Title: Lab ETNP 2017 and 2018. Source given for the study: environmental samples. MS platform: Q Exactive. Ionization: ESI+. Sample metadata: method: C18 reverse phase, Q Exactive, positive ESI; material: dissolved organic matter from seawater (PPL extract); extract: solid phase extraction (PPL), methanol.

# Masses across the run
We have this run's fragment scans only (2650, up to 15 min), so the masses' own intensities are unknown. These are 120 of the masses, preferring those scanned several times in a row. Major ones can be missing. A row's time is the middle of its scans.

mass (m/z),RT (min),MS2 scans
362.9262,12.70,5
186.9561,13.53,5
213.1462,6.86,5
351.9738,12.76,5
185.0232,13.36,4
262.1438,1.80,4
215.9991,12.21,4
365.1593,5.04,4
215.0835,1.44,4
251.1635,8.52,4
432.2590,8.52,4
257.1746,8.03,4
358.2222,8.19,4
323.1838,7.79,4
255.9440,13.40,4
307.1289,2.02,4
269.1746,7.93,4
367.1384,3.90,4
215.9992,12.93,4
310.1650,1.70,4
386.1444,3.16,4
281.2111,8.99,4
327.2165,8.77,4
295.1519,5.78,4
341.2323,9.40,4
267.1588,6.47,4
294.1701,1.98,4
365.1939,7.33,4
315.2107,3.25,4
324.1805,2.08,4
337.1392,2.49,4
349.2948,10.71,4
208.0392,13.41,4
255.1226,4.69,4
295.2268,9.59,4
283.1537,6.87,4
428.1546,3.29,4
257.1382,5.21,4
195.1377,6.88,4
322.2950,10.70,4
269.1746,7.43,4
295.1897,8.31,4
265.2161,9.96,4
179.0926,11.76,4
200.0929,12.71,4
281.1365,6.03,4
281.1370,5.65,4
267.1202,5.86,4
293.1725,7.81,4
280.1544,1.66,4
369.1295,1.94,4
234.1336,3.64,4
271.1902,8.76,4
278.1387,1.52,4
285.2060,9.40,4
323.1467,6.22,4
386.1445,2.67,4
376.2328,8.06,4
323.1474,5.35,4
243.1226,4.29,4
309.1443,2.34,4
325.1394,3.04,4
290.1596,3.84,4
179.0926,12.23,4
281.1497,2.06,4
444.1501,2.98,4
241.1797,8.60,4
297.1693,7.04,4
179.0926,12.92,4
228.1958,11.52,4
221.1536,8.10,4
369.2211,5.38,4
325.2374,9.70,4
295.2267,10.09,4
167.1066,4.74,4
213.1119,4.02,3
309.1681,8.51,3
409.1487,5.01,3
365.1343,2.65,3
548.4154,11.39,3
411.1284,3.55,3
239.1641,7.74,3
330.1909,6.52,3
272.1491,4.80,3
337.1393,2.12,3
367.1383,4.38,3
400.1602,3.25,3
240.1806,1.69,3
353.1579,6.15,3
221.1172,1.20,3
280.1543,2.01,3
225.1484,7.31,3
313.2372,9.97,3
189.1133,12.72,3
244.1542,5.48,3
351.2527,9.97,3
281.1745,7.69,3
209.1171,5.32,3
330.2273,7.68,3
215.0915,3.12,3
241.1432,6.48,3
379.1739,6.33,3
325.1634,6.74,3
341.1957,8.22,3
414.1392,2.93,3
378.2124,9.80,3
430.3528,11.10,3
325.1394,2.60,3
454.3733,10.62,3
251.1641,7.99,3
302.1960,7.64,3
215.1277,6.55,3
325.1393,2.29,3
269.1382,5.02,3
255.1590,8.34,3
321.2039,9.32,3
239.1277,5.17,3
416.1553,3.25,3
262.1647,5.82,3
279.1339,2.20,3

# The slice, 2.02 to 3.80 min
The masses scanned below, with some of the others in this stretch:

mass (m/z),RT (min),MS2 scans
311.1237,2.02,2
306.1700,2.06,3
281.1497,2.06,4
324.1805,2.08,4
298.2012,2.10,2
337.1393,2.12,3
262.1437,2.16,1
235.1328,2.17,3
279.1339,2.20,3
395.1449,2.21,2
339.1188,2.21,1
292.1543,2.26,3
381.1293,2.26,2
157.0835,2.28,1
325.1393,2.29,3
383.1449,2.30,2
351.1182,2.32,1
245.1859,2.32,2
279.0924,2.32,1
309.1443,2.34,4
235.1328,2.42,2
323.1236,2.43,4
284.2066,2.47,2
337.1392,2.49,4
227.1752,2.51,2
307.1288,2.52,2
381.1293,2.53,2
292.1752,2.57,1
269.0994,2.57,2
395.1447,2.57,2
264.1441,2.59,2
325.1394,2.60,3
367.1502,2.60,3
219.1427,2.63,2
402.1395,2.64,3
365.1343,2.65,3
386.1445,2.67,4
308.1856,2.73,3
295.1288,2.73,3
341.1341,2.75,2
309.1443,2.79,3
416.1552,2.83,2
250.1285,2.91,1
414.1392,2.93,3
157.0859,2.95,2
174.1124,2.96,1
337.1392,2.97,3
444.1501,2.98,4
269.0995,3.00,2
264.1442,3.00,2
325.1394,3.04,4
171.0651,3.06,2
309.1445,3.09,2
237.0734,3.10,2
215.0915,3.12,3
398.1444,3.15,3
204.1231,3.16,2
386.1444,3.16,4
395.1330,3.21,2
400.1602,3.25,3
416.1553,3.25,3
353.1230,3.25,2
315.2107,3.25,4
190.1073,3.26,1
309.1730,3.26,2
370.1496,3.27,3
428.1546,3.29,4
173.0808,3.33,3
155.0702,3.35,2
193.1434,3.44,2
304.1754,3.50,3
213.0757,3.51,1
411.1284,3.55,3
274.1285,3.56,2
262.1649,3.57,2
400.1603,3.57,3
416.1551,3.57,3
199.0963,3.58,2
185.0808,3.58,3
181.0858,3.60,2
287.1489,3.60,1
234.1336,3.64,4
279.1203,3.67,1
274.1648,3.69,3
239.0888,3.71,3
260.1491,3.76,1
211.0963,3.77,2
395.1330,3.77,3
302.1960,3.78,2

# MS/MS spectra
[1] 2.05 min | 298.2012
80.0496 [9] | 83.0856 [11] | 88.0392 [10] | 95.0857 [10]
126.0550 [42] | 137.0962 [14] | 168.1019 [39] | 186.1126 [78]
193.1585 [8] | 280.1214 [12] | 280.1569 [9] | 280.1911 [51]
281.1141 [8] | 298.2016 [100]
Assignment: Composition C16H28NO4+; not identified further.
Fragment ions: 298.2016: precursor; 280.1911: C16H26NO3+ (H2O lost); 193.1585: C13H21O+; 186.1126: C9H16NO3+; 168.1019: C9H14NO2+; 126.0550: C6H8NO2+; 95.0857: C7H11+; 88.0392: C3H6NO2+; 83.0856: C6H11+; 80.0496: C5H6N+

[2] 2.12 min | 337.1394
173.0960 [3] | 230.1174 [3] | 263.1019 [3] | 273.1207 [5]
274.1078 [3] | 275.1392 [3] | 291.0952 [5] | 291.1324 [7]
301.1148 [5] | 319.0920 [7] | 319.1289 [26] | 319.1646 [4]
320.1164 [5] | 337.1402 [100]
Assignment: Tentative composition C16H21N2O6+.
Fragment ions: 337.1402: precursor; 319.1289: C16H19N2O5+ (H2O lost); 275.1392: C15H19N2O3+ (CH2O3 lost); 274.1078: C15H16NO4+ (CH5NO2 lost); 273.1207: C12H19NO6+•; 263.1019: C13H15N2O4+ (C3H6O2 lost); 230.1174: C14H16NO2+; 173.0960: C12H13O+

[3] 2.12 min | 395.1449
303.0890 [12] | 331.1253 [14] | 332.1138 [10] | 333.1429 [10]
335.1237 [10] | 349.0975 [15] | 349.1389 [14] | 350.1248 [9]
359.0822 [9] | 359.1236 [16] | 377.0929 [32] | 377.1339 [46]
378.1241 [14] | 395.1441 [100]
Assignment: Composition C18H23N2O8+; not identified further.
Fragment ions: 395.1441: precursor; 377.1339: C18H21N2O7+ (H2O lost); 359.1236: C18H19N2O6+ (2 H2O lost); 349.1389: C17H21N2O6+ (CH2O2 lost); 335.1237: C16H19N2O6+ (C2H4O2 lost); 332.1138: C17H18NO6+ (CH5NO2 lost); 331.1253: C14H21NO8+•

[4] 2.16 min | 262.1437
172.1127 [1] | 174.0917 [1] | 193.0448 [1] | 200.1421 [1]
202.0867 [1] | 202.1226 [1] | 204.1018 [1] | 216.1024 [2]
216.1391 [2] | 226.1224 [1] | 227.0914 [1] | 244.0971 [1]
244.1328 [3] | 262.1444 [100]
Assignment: Composition C15H20NO3+; not identified further.
Fragment ions: 262.1444: precursor; 244.1328: C15H18NO2+ (H2O lost); 226.1224: C15H16NO+ (2 H2O lost); 216.1391: C14H18NO+ (CH2O2 lost); 216.1024: C13H14NO2+ (C2H6O lost); 204.1018: C12H14NO2+ (C3H6O lost); 202.1226: C13H16NO+ (C2H4O2 lost); 202.0867: C12H12NO2+ (C3H8O lost); 174.0917: C11H12NO+ (C4H8O2 lost); 172.1127: C12H14N+ (C3H6O3 lost)

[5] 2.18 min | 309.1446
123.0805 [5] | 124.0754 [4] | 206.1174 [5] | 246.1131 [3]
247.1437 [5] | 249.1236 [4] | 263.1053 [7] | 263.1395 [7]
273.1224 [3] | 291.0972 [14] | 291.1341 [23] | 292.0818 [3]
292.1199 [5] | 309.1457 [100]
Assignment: Composition C15H21N2O5+; not identified further.
Fragment ions: 309.1457: precursor; 291.1341: C15H19N2O4+ (H2O lost); 273.1224: C15H17N2O3+ (2 H2O lost); 263.1395: C14H19N2O3+ (CH2O2 lost); 249.1236: C13H17N2O3+ (C2H4O2 lost); 247.1437: C14H19N2O2+ (CH2O3 lost); 246.1131: C14H16NO3+ (CH5NO2 lost); 206.1174: C12H16NO2+; 124.0754: C7H10NO+

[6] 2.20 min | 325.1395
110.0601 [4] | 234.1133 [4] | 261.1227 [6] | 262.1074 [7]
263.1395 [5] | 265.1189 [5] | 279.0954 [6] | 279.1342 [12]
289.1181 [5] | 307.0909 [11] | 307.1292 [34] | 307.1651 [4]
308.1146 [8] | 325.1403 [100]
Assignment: Composition C15H21N2O6+; not identified further.
Fragment ions: 325.1403: precursor; 307.1292: C15H19N2O5+ (H2O lost); 289.1181: C15H17N2O4+ (2 H2O lost); 279.1342: C14H19N2O4+ (CH2O2 lost); 265.1189: C13H17N2O4+ (C2H4O2 lost); 263.1395: C14H19N2O3+ (CH2O3 lost); 262.1074: C14H16NO4+ (CH5NO2 lost); 261.1227: C14H17N2O3+ (CH2O2 + H2O lost); 234.1133: C13H16NO3+ (C2H5NO3 lost); 110.0601: C6H8NO+

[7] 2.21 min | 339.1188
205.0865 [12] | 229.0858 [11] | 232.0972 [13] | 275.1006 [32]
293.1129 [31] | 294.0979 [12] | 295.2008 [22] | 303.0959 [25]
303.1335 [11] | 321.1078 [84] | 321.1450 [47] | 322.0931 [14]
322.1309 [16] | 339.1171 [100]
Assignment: Tentative composition C15H19N2O7+.
Fragment ions: 339.1171: precursor; 321.1078: C15H17N2O6+ (H2O lost); 294.0979: C14H16NO6+ (CH3NO lost); 293.1129: C14H17N2O5+ (CH2O2 lost); 275.1006: C11H17NO7+•; 232.0972: C13H14NO3+; 229.0858: C14H13O3+; 205.0865: C12H13O3+

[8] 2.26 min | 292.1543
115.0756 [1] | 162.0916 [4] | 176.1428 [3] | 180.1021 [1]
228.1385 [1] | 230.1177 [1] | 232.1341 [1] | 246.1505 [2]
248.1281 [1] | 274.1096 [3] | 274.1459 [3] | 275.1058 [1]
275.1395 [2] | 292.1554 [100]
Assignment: Composition C16H22NO4+; not identified further.
Fragment ions: 292.1554: precursor; 248.1281: C14H18NO3+ (C2H4O lost); 232.1341: C14H18NO2+ (C2H4O2 lost); 230.1177: C14H16NO2+ (C2H6O2 lost); 228.1385: C15H18NO+ (CH2O2 + H2O lost); 180.1021: C10H14NO2+; 176.1428: C12H18N+; 162.0916: C10H12NO+; 115.0756: C6H11O2+

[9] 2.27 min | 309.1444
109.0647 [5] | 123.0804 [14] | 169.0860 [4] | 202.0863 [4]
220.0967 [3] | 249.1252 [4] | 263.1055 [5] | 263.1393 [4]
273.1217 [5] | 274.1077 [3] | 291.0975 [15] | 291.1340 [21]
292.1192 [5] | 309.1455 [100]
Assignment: Composition C15H21N2O5+; not identified further.
Fragment ions: 309.1455: precursor; 291.1340: C15H19N2O4+ (H2O lost); 274.1077: C15H16NO4+ (H2O + NH3 lost); 263.1393: C14H19N2O3+ (CH2O2 lost); 220.0967: C12H14NO3+ (C3H7NO2 lost); 202.0863: C12H12NO2+; 169.0860: C9H13O3+; 109.0647: C7H9O+

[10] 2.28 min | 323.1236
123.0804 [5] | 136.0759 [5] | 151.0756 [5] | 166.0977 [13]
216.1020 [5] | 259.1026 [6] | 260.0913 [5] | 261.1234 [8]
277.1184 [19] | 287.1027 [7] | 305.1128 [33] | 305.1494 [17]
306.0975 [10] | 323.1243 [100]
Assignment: Composition C15H19N2O6+; not identified further.
Fragment ions: 323.1243: precursor; 306.0975: C15H16NO6+ (NH3 lost); 305.1128: C15H17N2O5+ (H2O lost); 287.1027: C15H15N2O4+ (2 H2O lost); 277.1184: C14H17N2O4+ (CH2O2 lost); 261.1234: C14H17N2O3+ (CH2O3 lost); 260.0913: C14H14NO4+ (CH5NO2 lost); 216.1020: C13H14NO2+; 151.0756: C9H11O2+; 136.0759: C8H10NO+

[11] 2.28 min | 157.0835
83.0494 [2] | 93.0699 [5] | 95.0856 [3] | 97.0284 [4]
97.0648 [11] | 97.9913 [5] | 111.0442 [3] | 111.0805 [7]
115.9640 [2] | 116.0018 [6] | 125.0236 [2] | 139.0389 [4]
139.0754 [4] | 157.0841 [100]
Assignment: Composition C6H14NaO3+; not identified further. This ion alone may not settle the call.

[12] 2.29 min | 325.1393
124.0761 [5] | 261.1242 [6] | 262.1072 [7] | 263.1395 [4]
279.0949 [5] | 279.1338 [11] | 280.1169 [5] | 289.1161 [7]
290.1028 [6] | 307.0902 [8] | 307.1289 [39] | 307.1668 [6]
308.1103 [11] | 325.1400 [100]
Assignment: Ion C15H21N2O6+, likely [M+H]+ of C15H20N2O6; structure open.
Fragment ions: 325.1400: precursor; 307.1289: C15H19N2O5+ (H2O lost); 290.1028: C15H16NO5+ (H2O + NH3 lost); 279.1338: C14H19N2O4+ (CH2O2 lost); 263.1395: C14H19N2O3+ (CH2O3 lost); 262.1072: C14H16NO4+ (CH5NO2 lost); 261.1242: C14H17N2O3+ (CH2O2 + H2O lost); 124.0761: C7H10NO+

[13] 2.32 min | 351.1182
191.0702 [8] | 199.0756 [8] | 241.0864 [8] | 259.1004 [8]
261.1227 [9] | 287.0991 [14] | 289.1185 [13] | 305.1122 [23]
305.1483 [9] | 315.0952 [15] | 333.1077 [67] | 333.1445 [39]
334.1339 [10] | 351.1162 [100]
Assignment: Tentative composition C16H19N2O7+. This ion alone may not settle the call.
Fragment ions: 351.1162: precursor; 333.1077: C16H17N2O6+ (H2O lost); 305.1122: C15H17N2O5+ (CH2O2 lost); 289.1185: C15H17N2O4+ (CH2O3 lost); 287.0991: C12H17NO7+•; 261.1227: C14H17N2O3+ (C2H2O4 lost); 241.0864: C15H13O3+; 199.0756: C13H11O2+; 191.0702: C11H11O3+

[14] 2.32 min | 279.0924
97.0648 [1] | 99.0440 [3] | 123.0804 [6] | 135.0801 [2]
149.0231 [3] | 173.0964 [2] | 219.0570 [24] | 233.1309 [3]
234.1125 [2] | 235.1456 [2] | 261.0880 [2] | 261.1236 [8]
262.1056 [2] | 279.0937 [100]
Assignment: Tentative composition C18H16OP+.

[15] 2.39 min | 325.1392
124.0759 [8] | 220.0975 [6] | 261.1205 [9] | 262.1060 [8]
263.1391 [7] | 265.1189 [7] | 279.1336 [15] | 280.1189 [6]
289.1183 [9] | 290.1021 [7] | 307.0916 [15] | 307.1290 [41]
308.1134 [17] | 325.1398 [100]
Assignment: Composition C15H21N2O6+; not identified further.
Fragment ions: 325.1398: precursor; 308.1134: C15H18NO6+ (NH3 lost); 307.1290: C15H19N2O5+ (H2O lost); 290.1021: C15H16NO5+ (H2O + NH3 lost); 289.1183: C15H17N2O4+ (2 H2O lost); 280.1189: C14H18NO5+ (CH3NO lost); 279.1336: C14H19N2O4+ (CH2O2 lost); 265.1189: C13H17N2O4+ (C2H4O2 lost); 263.1391: C14H19N2O3+ (CH2O3 lost); 220.0975: C12H14NO3+; 124.0759: C7H10NO+

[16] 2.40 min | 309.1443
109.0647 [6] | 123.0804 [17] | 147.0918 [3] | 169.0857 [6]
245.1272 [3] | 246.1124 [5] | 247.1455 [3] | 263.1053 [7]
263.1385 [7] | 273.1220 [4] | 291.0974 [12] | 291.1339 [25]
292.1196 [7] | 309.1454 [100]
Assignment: Composition C15H21N2O5+; not identified further.
Fragment ions: 309.1454: precursor; 291.1339: C15H19N2O4+ (H2O lost); 263.1385: C14H19N2O3+ (CH2O2 lost); 246.1124: C14H16NO3+ (CH5NO2 lost); 169.0857: C9H13O3+; 147.0918: C9H11N2+; 109.0647: C7H9O+

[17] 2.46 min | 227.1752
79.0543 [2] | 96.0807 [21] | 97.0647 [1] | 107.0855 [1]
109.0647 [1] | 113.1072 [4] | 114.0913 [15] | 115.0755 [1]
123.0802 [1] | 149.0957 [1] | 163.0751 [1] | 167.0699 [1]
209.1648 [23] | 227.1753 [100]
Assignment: Composition C12H23N2O2+; not identified further.
Fragment ions: 227.1753: precursor; 209.1648: C12H21N2O+ (H2O lost); 115.0755: C6H11O2+; 114.0913: C6H12NO+; 113.1072: C6H13N2+; 97.0647: C6H9O+; 96.0807: C6H10N+; 79.0543: C6H7+

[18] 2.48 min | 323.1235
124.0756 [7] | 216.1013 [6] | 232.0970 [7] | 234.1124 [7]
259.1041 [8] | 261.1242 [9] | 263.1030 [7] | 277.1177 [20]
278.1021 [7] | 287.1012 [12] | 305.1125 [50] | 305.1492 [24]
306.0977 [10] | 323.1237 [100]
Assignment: Composition C15H19N2O6+; not identified further.
Fragment ions: 323.1237: precursor; 306.0977: C15H16NO6+ (NH3 lost); 305.1125: C15H17N2O5+ (H2O lost); 278.1021: C14H16NO5+ (CH3NO lost); 277.1177: C14H17N2O4+ (CH2O2 lost); 263.1030: C13H15N2O4+ (C2H4O2 lost); 261.1242: C14H17N2O3+ (CH2O3 lost); 259.1041: C11H17NO6+•; 234.1124: C13H16NO3+ (C2H3NO3 lost); 232.0970: C13H14NO3+ (C2H5NO3 lost); 216.1013: C13H14NO2+; 124.0756: C7H10NO+

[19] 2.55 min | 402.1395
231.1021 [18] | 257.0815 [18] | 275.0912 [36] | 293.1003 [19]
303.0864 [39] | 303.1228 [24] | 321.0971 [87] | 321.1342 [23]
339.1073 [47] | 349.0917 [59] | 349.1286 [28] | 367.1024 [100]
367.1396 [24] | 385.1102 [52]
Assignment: Ion C17H24NO10+, likely [M+NH4]+ of C17H20O10; structure open.
Fragment ions: 367.1024: C17H19O9+ (H2O + NH3 lost); 349.0917: C17H17O8+ (2 H2O + NH3 lost); 339.1073: C16H19O8+ (CH5NO2 lost); 321.0971: C16H17O7+; 303.0864: C16H15O6+; 275.0912: C15H15O5+; 257.0815: C15H13O4+; 231.1021: C14H15O3+

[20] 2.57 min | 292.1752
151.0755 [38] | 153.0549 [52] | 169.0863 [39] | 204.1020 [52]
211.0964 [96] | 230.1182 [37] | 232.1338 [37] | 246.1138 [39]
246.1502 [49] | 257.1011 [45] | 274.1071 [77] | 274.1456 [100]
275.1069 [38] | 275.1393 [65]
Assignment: Tentative composition C13H26NO6+. The call may need more than this one scan.

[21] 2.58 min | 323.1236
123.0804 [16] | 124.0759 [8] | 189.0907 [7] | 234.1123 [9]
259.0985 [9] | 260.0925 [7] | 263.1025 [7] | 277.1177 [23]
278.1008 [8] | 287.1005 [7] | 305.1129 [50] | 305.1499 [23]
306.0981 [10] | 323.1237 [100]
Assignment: Composition C15H19N2O6+; not identified further.
Fragment ions: 323.1237: precursor; 306.0981: C15H16NO6+ (NH3 lost); 305.1129: C15H17N2O5+ (H2O lost); 277.1177: C14H17N2O4+ (CH2O2 lost); 263.1025: C13H15N2O4+ (C2H4O2 lost); 260.0925: C14H14NO4+ (CH5NO2 lost); 234.1123: C13H16NO3+ (C2H3NO3 lost); 189.0907: C12H13O2+; 124.0759: C7H10NO+

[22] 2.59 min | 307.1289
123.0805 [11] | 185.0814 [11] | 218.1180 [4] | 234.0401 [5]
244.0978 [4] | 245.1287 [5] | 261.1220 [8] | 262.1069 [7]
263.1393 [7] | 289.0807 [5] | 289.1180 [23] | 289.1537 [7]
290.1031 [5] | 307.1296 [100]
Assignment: Composition C15H19N2O5+; not identified further.
Fragment ions: 307.1296: precursor; 290.1031: C15H16NO5+ (NH3 lost); 289.1180: C15H17N2O4+ (H2O lost); 263.1393: C14H19N2O3+ (CO2 lost); 262.1069: C14H16NO4+ (CH3NO lost); 245.1287: C14H17N2O2+ (CH2O3 lost); 234.0401: C11H8NO5+ (C4H11N lost); 218.1180: C13H16NO2+ (C2H3NO3 lost); 185.0814: C9H13O4+

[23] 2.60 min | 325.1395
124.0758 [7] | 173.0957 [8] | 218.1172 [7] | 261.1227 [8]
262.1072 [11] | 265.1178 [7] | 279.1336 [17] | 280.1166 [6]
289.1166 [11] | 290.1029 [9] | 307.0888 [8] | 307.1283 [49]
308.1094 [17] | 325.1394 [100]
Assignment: Composition C15H21N2O6+; not identified further.
Fragment ions: 325.1394: precursor; 307.1283: C15H19N2O5+ (H2O lost); 290.1029: C15H16NO5+ (H2O + NH3 lost); 279.1336: C14H19N2O4+ (CH2O2 lost); 265.1178: C13H17N2O4+ (C2H4O2 lost); 262.1072: C14H16NO4+ (CH5NO2 lost); 261.1227: C14H17N2O3+ (CH2O2 + H2O lost); 218.1172: C13H16NO2+; 173.0957: C12H13O+; 124.0758: C7H10NO+

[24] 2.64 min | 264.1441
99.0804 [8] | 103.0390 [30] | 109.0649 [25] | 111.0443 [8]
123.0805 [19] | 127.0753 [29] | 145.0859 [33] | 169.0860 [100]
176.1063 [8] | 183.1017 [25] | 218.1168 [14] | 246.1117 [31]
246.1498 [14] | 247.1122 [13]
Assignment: Ion C11H22NO6+, likely [M+NH4]+ of C11H18O6; structure open.
Fragment ions: 183.1017: C10H15O3+; 169.0860: C9H13O3+; 145.0859: C7H13O3+; 127.0753: C7H11O2+; 111.0443: C6H7O2+; 109.0649: C7H9O+; 103.0390: C4H7O3+; 99.0804: C6H11O+

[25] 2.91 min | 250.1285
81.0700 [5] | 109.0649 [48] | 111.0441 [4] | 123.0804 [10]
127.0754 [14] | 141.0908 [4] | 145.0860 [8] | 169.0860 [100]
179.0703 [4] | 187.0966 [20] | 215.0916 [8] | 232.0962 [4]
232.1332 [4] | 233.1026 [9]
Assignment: Ion C10H20NO6+, likely [M+NH4]+ of C10H16O6; structure open.
Fragment ions: 233.1026: C10H17O6+ (NH3 lost); 215.0916: C10H15O5+ (H2O + NH3 lost); 187.0966: C9H15O4+ (CH5NO2 lost); 169.0860: C9H13O3+; 145.0860: C7H13O3+; 141.0908: C8H13O2+; 127.0754: C7H11O2+; 111.0441: C6H7O2+; 109.0649: C7H9O+; 81.0700: C6H9+

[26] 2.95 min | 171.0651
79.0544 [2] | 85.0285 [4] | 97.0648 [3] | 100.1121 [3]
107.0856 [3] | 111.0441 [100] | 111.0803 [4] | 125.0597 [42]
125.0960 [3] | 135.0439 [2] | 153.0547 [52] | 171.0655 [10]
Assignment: Ion C8H11O4+, likely [M+H]+ of C8H10O4; structure open.
Fragment ions: 171.0655: precursor; 153.0547: C8H9O3+ (H2O lost); 125.0597: C7H9O2+ (CH2O2 lost); 111.0441: C6H7O2+ (C2H4O2 lost); 85.0285: C4H5O2+ (C4H6O2 lost)

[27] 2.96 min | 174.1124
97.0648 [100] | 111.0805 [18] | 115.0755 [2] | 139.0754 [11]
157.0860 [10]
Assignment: Ion C8H16NO3+, likely [M+NH4]+ of C8H12O3; structure open.
Fragment ions: 157.0860: C8H13O3+ (NH3 lost); 139.0754: C8H11O2+ (H2O + NH3 lost); 111.0805: C7H11O+ (CH5NO2 lost); 97.0648: C6H9O+ (C2H7NO2 lost)

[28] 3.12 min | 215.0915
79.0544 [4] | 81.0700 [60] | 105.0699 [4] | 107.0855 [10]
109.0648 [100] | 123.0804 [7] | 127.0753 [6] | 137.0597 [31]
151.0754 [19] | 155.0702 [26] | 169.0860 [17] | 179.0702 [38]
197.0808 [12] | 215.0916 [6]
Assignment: Ion C10H15O5+, likely [M+H]+ of C10H14O5; structure open.
Fragment ions: 215.0916: precursor; 197.0808: C10H13O4+ (H2O lost); 179.0702: C10H11O3+ (2 H2O lost); 169.0860: C9H13O3+ (CH2O2 lost); 155.0702: C8H11O3+ (C2H4O2 lost); 151.0754: C9H11O2+ (CH2O2 + H2O lost); 137.0597: C8H9O2+ (C2H6O3 lost); 127.0753: C7H11O2+ (C3H4O3 lost); 109.0648: C7H9O+; 107.0855: C8H11+; 81.0700: C6H9+; 79.0544: C6H7+

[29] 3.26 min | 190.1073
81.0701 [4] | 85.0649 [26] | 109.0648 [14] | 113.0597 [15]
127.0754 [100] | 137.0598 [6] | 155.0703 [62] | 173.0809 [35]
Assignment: Composition C8H16NO4+; not identified further.
Fragment ions: 173.0809: C8H13O4+ (NH3 lost); 155.0703: C8H11O3+ (H2O + NH3 lost); 137.0598: C8H9O2+ (2 H2O + NH3 lost); 127.0754: C7H11O2+ (CH5NO2 lost); 113.0597: C6H9O2+ (C2H7NO2 lost); 109.0648: C7H9O+; 85.0649: C5H9O+

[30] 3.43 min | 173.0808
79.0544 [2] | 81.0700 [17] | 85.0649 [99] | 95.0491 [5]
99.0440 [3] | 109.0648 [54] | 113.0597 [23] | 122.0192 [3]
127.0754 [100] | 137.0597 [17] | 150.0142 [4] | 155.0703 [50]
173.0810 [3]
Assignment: Composition C8H13O4+; not identified further.
Fragment ions: 173.0810: precursor; 155.0703: C8H11O3+ (H2O lost); 137.0597: C8H9O2+ (2 H2O lost); 127.0754: C7H11O2+ (CH2O2 lost); 113.0597: C6H9O2+ (C2H4O2 lost); 109.0648: C7H9O+ (CH2O2 + H2O lost); 95.0491: C6H7O+ (C2H6O3 lost); 85.0649: C5H9O+ (C3H4O3 lost); 81.0700: C6H9+ (C2H4O4 lost)

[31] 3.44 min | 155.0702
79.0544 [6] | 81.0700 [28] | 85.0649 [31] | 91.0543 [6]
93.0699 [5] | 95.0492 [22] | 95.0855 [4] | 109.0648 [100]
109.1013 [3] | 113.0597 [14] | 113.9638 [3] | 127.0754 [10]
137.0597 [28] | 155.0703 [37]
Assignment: Composition C8H11O3+; not identified further.
Fragment ions: 155.0703: precursor; 137.0597: C8H9O2+ (H2O lost); 127.0754: C7H11O2+ (CO lost); 113.0597: C6H9O2+ (C2H2O lost); 109.0648: C7H9O+ (CH2O2 lost); 95.0492: C6H7O+ (C2H4O2 lost); 93.0699: C7H9+ (CH2O3 lost); 91.0543: C7H7+ (CH2O2 + H2O lost); 85.0649: C5H9O+ (C3H2O2 lost); 81.0700: C6H9+ (C2H2O3 lost); 79.0544: C6H7+ (C2H4O3 lost)

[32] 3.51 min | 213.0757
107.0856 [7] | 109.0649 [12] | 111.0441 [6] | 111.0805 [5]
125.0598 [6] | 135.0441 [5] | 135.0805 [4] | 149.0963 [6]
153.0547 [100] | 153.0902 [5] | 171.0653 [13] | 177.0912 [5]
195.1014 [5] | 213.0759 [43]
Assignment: Ion C10H13O5+, likely [M+H]+ of C10H12O5; structure open.
Fragment ions: 213.0759: precursor; 171.0653: C8H11O4+ (C2H2O lost); 153.0547: C8H9O3+ (C2H4O2 lost); 135.0805: C9H11O+ (CH2O4 lost); 135.0441: C8H7O2+ (C2H6O3 lost); 125.0598: C7H9O2+ (C3H4O3 lost); 111.0805: C7H11O+; 111.0441: C6H7O2+; 109.0649: C7H9O+; 107.0856: C8H11+

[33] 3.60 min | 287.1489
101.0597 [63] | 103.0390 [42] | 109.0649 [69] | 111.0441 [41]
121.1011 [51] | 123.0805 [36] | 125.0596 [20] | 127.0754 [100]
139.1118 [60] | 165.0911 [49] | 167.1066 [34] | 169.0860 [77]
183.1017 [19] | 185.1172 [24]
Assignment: Composition C14H23O6+; not identified further.
Fragment ions: 185.1172: C10H17O3+; 183.1017: C10H15O3+; 169.0860: C9H13O3+; 167.1066: C10H15O2+; 165.0911: C10H13O2+; 139.1118: C9H15O+; 127.0754: C7H11O2+; 125.0596: C7H9O2+; 111.0441: C6H7O2+; 109.0649: C7H9O+; 103.0390: C4H7O3+; 101.0597: C5H9O2+

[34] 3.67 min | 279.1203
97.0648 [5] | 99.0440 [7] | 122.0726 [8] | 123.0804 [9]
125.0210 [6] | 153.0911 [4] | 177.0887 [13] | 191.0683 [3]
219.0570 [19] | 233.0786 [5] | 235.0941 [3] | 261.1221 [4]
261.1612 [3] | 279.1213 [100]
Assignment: Composition C13H20NaO5+; not identified further. This ion alone may not settle the call.
Fragment ions: 279.1213: precursor; 235.0941: C11H16NaO4+ (C2H4O lost); 233.0786: C11H14NaO4+ (C2H6O lost); 191.0683: C9H12NaO3+ (C4H8O2 lost); 177.0887: C9H14NaO2+; 153.0911: C9H13O2+; 125.0210: C4H6NaO3+; 122.0726: C8H10O+•; 99.0440: C5H7O2+; 97.0648: C6H9O+

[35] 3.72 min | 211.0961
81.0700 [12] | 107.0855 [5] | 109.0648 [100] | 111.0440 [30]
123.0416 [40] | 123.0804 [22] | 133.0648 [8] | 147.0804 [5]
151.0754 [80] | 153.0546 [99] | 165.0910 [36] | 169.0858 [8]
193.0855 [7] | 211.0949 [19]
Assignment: Ion C11H15O4+, likely [M+H]+ of C11H14O4; structure open. This scan alone may not settle the call.
Fragment ions: 211.0949: precursor; 193.0855: C11H13O3+ (H2O lost); 169.0858: C9H13O3+ (C2H2O lost); 165.0910: C10H13O2+ (CH2O2 lost); 153.0546: C8H9O3+ (C3H6O lost); 151.0754: C9H11O2+ (C2H4O2 lost); 147.0804: C10H11O+ (CH2O2 + H2O lost); 133.0648: C9H9O+ (C2H6O3 lost); 111.0440: C6H7O2+; 109.0648: C7H9O+; 107.0855: C8H11+; 81.0700: C6H9+

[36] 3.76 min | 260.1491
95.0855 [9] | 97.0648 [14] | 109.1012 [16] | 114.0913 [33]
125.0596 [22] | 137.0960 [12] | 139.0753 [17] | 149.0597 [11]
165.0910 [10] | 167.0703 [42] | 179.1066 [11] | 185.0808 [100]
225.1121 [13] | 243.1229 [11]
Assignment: Composition C12H22NO5+; not identified further.
Fragment ions: 243.1229: C12H19O5+ (NH3 lost); 225.1121: C12H17O4+ (H2O + NH3 lost); 185.0808: C9H13O4+ (C3H9NO lost); 179.1066: C11H15O2+; 167.0703: C9H11O3+; 165.0910: C10H13O2+; 149.0597: C9H9O2+; 139.0753: C8H11O2+; 125.0596: C7H9O2+; 109.1012: C8H13+; 97.0648: C6H9O+; 95.0855: C7H11+

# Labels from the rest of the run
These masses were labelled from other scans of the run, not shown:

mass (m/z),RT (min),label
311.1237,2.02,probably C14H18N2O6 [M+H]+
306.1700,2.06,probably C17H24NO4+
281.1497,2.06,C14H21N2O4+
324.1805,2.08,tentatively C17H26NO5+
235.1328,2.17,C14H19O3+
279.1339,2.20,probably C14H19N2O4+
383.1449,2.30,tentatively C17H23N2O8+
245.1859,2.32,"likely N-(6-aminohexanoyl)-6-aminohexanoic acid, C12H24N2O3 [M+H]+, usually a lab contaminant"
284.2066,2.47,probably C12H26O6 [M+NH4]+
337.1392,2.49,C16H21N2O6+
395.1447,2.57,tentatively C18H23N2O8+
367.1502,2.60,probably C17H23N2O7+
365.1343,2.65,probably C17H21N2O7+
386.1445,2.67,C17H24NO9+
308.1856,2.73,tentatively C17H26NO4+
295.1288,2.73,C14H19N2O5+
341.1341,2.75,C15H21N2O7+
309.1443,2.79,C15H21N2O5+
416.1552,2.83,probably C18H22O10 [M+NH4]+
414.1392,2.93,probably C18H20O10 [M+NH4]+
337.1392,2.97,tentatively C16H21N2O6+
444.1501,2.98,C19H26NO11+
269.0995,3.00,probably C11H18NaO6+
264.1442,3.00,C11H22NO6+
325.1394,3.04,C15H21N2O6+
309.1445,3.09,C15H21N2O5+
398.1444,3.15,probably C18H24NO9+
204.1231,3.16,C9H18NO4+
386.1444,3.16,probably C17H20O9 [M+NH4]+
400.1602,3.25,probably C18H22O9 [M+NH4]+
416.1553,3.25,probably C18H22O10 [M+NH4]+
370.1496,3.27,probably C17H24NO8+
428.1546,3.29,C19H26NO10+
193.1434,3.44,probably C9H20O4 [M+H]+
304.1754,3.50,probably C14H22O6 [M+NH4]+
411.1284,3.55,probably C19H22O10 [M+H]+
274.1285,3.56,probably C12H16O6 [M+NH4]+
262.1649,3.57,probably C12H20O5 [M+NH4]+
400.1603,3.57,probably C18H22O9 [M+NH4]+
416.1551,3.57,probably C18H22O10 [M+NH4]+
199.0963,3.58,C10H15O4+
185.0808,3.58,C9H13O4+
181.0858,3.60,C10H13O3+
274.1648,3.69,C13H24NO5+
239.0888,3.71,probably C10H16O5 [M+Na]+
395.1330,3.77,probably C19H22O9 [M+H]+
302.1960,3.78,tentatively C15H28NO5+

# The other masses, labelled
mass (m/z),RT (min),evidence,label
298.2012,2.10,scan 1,C16H28NO4+
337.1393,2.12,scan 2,tentatively C16H21N2O6+
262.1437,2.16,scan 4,C15H20NO3+
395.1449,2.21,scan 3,C18H23N2O8+
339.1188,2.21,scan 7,tentatively C15H19N2O7+
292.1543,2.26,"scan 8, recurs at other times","C16H22NO4+ (perhaps background, or a peak's tail)"
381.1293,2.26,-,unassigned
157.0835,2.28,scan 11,probably C6H14NaO3+
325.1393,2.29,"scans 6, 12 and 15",probably C15H20N2O6 [M+H]+
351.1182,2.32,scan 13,tentatively C16H19N2O7+
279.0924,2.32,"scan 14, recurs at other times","tentatively C18H16OP+ (perhaps background, or a peak's tail)"
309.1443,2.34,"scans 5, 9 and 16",C15H21N2O5+
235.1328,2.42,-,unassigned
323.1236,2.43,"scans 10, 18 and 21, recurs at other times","C15H19N2O6+ (perhaps background, or a peak's tail)"
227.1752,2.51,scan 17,C12H23N2O2+
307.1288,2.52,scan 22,C15H19N2O5+
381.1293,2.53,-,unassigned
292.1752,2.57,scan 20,tentatively C13H26NO6+
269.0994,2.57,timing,probably [M+Na]+ of the molecule that gives 264.1441 (C11H18O6)
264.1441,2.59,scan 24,probably C11H18O6 [M+NH4]+
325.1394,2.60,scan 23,C15H21N2O6+
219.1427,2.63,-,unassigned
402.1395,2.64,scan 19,probably C17H20O10 [M+NH4]+
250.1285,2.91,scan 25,probably C10H16O6 [M+NH4]+
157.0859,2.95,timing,probably [M+H]+ of the molecule that gives 174.1124 (C8H12O3)
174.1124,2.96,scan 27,probably C8H12O3 [M+NH4]+
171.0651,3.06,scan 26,probably C8H10O4 [M+H]+
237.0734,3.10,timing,probably [M+Na]+ of the molecule that gives 215.0915 (C10H14O5)
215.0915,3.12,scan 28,probably C10H14O5 [M+H]+
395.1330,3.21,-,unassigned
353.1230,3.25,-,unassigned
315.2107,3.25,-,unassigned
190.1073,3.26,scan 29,C8H16NO4+
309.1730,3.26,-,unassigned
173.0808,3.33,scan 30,C8H13O4+
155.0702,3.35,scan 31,C8H11O3+
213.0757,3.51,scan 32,probably C10H12O5 [M+H]+
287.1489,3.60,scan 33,C14H23O6+
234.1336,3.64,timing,probably [M+NH4]+ of the molecule that gives 239.0888 (C10H16O5)
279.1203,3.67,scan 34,probably C13H20NaO5+
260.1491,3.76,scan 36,C12H22NO5+
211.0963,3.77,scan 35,probably C11H14O4 [M+H]+

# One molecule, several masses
- At 2.59 min, 2 masses probably come from one molecule, C11H18O6: 264.1441 [M+NH4]+ and 269.0994 [M+Na]+.
- At 2.96 min, 2 masses probably come from one molecule, C8H12O3: 174.1124 [M+NH4]+ and 157.0859 [M+H]+.
- At 3.12 min, 2 masses probably come from one molecule, C10H14O5: 215.0915 [M+H]+ and 237.0734 [M+Na]+.
- At 3.71 min, 2 masses probably come from one molecule, C10H16O5: 239.0888 [M+Na]+ and 234.1336 [M+NH4]+.